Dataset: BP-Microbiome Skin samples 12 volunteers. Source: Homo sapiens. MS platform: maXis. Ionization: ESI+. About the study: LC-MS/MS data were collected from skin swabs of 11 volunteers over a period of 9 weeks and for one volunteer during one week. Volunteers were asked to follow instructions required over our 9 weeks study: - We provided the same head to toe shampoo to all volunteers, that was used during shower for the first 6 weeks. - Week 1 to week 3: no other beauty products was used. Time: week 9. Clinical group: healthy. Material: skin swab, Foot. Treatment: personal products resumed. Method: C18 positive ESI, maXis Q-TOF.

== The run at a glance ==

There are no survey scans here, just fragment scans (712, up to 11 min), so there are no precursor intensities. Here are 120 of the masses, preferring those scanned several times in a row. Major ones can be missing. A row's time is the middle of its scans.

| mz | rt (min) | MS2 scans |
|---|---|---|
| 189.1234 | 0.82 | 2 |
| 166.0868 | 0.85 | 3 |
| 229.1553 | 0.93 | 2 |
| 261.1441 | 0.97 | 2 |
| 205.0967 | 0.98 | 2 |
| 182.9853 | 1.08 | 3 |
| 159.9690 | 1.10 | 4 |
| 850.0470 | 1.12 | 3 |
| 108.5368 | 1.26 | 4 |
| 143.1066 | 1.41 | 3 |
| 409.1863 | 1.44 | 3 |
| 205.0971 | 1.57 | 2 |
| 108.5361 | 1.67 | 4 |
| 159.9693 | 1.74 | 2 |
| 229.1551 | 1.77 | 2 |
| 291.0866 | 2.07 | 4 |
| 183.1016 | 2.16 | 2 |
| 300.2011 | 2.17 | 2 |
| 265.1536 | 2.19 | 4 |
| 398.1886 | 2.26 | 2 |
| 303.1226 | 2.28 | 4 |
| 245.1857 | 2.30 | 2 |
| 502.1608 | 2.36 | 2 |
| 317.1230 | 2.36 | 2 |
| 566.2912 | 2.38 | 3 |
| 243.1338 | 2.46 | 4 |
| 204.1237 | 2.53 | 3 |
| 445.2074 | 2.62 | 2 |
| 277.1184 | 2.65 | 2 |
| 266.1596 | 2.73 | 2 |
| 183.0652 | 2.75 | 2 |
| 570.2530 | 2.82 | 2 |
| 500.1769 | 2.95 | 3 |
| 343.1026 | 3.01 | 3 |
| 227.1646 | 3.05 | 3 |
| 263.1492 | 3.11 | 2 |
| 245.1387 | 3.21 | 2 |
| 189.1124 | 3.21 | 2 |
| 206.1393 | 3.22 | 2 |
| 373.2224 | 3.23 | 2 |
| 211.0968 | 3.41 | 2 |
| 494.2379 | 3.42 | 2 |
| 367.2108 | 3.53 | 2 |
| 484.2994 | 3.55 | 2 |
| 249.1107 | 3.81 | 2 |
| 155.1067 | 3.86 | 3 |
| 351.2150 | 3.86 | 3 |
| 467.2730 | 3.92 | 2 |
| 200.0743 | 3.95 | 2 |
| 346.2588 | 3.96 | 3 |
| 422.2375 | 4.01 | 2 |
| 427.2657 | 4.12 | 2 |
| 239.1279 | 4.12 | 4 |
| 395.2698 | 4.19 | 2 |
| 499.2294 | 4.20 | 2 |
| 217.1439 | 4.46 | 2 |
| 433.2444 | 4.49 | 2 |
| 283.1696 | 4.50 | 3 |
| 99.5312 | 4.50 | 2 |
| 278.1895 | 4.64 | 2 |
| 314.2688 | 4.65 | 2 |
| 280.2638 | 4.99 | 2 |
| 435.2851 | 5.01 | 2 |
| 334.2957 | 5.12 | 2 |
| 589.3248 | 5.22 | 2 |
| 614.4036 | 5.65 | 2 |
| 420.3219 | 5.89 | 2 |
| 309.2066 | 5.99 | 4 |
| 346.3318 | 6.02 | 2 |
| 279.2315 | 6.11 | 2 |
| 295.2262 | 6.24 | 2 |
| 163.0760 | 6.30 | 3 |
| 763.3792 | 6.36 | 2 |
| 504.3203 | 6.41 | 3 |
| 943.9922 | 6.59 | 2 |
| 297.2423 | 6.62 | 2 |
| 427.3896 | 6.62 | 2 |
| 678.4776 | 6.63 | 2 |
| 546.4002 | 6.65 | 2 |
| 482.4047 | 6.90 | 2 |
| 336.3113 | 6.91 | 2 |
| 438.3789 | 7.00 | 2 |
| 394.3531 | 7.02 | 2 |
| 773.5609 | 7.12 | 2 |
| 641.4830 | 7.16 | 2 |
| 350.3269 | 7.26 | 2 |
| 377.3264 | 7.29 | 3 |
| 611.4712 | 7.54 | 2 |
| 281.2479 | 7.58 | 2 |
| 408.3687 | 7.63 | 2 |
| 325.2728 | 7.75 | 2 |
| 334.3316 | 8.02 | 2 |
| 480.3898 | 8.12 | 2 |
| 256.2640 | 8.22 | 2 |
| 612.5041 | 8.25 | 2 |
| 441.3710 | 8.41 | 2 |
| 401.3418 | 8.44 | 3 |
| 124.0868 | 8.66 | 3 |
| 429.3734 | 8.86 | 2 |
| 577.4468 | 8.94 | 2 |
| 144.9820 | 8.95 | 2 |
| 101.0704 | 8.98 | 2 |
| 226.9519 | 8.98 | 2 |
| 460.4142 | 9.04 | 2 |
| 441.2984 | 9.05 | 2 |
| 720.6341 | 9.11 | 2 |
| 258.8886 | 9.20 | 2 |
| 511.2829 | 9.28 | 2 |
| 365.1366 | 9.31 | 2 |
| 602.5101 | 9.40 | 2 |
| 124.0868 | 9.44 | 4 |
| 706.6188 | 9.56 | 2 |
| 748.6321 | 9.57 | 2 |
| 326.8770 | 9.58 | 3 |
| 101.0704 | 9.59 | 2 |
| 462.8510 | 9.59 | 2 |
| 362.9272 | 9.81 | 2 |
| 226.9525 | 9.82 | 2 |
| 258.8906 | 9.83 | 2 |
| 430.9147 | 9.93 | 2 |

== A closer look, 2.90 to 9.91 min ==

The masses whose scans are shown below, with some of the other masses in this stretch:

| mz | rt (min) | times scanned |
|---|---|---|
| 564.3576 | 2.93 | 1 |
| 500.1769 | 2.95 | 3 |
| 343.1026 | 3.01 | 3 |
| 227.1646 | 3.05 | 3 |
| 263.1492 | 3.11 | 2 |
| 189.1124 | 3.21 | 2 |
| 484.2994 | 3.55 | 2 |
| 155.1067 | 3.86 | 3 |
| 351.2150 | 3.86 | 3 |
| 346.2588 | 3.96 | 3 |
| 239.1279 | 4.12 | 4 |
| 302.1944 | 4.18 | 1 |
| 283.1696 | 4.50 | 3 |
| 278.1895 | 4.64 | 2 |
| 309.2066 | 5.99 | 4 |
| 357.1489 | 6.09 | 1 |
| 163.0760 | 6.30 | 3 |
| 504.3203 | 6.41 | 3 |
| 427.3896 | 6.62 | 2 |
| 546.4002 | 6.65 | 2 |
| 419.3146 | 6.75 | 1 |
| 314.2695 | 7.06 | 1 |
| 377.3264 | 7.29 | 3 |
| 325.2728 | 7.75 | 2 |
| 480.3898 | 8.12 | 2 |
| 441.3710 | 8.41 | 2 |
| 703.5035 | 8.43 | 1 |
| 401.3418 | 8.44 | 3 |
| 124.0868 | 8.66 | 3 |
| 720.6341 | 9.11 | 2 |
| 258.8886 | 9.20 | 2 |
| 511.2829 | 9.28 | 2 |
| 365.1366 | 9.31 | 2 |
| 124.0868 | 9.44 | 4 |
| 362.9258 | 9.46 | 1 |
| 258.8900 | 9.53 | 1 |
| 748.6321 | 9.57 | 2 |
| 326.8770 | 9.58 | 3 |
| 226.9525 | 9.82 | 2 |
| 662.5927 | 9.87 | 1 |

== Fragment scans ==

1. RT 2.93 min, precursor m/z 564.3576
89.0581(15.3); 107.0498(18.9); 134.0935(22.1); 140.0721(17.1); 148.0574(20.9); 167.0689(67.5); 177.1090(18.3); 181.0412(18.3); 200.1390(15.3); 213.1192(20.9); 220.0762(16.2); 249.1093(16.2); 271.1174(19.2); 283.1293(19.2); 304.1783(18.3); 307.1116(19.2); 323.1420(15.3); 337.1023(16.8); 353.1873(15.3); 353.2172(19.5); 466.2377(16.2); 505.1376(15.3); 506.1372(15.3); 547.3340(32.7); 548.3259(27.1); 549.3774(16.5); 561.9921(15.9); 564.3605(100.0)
Best ion formula, uncertain: C24H54NO13+. This scan alone may not settle the call.

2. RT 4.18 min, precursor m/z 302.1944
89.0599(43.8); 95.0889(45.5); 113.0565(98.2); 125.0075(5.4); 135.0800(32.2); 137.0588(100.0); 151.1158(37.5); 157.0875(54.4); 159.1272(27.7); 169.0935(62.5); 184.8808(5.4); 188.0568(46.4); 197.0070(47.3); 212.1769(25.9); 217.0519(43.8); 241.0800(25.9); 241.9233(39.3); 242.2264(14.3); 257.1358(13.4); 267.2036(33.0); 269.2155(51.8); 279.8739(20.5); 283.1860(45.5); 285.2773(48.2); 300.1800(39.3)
Precursor loses C2H7N to 257.1358. Small ions: 89.0599 C4H9O2+. Often a marker: 89.0599 (polyethylene glycol unit); isomers are possible. No formula scored well. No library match.

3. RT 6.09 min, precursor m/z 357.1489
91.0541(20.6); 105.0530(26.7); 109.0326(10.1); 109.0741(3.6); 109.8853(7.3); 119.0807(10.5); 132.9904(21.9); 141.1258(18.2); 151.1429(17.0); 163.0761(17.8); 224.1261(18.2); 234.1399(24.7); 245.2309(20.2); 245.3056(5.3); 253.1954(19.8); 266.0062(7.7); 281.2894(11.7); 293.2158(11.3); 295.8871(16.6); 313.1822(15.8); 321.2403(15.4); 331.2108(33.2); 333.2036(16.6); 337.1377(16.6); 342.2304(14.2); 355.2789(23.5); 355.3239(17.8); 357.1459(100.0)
Small ions: 119.0807 C4H11N2O2+, 91.0541 C7H7+. Often a marker: 91.0541 (benzyl or tropylium); isomers are possible. No formula scored well. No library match.

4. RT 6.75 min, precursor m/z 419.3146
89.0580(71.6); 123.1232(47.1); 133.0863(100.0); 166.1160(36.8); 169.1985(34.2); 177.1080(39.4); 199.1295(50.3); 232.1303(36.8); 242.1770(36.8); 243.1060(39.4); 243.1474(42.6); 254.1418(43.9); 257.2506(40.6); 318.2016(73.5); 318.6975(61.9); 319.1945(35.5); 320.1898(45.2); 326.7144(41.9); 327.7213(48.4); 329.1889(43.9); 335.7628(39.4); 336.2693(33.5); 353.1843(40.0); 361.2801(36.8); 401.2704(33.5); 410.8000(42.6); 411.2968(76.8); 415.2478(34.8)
Best ion formula, uncertain: C26H43O4+. The call may need more than this one scan. Some main peaks are unassigned, so the spectrum may be mixed.

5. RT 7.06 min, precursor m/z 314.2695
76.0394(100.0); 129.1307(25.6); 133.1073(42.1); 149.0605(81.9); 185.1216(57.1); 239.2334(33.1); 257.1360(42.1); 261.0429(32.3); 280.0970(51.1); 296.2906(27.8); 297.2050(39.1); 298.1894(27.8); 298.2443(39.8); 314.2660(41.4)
Best ion formula, uncertain: C18H36NO3+. Some main peaks are unassigned, so the spectrum may be mixed.

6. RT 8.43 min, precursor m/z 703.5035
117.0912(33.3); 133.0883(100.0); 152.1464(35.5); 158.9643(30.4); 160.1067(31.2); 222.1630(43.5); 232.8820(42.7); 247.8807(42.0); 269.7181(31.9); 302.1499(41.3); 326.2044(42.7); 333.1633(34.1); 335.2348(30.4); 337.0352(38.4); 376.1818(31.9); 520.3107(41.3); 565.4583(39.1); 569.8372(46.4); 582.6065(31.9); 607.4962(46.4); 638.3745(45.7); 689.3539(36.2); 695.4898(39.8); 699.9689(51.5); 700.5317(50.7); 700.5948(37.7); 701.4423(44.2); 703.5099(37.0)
Best ion formula, uncertain: C36H72NaO11+. Another ion of the same compound would help confirm this. Some main peaks are unassigned, so the spectrum may be mixed.

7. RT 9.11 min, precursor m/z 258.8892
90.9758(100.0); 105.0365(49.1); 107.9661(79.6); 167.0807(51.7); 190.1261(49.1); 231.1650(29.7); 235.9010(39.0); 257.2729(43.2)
Likely inorganic or metal-containing ion. This scan alone may not settle the call.

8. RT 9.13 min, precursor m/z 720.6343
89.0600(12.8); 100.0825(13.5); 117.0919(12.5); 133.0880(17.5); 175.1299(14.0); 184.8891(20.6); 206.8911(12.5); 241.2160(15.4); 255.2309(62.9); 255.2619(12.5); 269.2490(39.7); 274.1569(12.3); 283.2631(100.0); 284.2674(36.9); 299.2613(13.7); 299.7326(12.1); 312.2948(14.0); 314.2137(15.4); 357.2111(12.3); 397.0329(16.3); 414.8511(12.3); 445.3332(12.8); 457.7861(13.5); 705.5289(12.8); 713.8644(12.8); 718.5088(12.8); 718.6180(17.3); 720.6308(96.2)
Small ions: 117.0919 C6H13O2+, 89.0600 C4H9O2+. No formula scored well. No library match.

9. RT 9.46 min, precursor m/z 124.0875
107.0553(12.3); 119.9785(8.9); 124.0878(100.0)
Ion formula C6H10N3+; adduct and structure open. This scan alone may not settle the call.

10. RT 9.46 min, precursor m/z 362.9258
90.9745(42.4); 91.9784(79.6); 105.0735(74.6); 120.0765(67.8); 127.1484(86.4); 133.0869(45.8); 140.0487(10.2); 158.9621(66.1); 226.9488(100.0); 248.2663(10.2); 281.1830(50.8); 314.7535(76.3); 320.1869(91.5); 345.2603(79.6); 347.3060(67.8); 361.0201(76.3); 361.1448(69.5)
Likely salt cluster ion. This scan alone may not settle the call.

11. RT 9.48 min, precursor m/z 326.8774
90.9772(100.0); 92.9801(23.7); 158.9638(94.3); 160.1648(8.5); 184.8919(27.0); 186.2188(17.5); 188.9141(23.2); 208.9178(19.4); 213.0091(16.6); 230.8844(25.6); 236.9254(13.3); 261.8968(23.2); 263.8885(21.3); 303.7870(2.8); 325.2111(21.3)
Likely inorganic or metal-containing ion. This scan alone may not settle the call.

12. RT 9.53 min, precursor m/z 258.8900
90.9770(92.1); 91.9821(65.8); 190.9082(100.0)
Likely inorganic or metal-containing ion. This scan alone may not settle the call.

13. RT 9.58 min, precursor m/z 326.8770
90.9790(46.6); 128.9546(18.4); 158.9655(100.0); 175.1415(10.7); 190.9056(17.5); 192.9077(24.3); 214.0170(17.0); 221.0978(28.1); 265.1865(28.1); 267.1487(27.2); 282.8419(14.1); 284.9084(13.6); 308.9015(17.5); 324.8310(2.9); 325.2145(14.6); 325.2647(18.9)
Likely inorganic or metal-containing ion. This scan alone may not settle the call.

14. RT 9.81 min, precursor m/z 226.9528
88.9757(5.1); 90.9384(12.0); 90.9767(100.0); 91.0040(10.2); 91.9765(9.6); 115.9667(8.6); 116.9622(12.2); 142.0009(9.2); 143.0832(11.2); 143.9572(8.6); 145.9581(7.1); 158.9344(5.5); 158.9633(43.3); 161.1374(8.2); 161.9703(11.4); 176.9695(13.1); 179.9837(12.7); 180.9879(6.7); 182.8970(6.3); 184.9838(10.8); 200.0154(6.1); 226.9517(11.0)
Likely salt cluster ion. This scan alone may not settle the call.

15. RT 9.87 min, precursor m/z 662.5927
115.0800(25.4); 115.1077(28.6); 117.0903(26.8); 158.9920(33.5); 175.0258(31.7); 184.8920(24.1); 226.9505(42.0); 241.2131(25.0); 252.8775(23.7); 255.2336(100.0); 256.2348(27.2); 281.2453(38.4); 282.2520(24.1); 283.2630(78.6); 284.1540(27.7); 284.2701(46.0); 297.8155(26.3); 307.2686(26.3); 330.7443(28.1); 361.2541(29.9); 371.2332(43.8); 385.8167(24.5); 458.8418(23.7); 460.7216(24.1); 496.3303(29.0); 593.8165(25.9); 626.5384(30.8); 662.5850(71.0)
Formula candidates: C38H80NO7+ 0.16. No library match.

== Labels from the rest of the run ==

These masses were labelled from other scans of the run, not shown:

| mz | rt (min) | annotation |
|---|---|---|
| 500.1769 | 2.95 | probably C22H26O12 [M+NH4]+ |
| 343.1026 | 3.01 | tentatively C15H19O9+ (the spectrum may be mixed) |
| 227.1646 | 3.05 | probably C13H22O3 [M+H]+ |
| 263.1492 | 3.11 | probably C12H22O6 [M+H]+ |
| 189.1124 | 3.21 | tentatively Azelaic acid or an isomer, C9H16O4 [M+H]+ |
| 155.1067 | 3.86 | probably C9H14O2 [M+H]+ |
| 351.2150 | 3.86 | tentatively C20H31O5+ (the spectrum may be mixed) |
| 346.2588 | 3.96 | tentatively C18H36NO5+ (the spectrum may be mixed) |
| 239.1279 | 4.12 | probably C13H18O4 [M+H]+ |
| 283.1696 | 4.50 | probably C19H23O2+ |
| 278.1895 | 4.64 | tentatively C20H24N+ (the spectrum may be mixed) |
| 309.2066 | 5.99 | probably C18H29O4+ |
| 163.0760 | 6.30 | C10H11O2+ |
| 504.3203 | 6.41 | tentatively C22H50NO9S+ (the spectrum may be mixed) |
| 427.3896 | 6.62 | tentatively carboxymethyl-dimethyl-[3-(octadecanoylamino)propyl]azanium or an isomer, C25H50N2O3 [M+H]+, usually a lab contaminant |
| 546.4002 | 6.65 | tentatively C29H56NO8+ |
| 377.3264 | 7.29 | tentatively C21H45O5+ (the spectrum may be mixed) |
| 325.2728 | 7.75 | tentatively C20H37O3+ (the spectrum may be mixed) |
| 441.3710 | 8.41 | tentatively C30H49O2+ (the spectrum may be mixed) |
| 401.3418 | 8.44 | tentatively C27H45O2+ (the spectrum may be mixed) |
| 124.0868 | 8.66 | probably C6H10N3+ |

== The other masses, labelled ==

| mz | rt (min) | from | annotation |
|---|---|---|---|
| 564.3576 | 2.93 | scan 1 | tentatively C24H54NO13+ |
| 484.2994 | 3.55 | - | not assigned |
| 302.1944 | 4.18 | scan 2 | not assigned |
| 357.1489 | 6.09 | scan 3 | not assigned |
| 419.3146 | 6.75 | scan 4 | tentatively C26H43O4+ (the spectrum may be mixed) |
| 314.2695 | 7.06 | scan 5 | tentatively C18H36NO3+ (the spectrum may be mixed) |
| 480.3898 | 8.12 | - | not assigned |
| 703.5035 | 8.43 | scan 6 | tentatively C36H72NaO11+ (the spectrum may be mixed) |
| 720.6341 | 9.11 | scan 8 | not assigned |
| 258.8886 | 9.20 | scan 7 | probably an inorganic or metal-containing ion |
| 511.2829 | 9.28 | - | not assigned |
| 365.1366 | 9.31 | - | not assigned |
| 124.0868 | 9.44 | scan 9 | probably C6H10N3+ |
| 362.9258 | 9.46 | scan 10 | probably a salt cluster ion |
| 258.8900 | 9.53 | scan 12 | probably an inorganic or metal-containing ion |
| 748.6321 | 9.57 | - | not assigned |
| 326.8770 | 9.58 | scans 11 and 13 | probably an inorganic or metal-containing ion |
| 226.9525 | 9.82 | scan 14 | probably a salt cluster ion |
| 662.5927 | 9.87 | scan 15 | not assigned |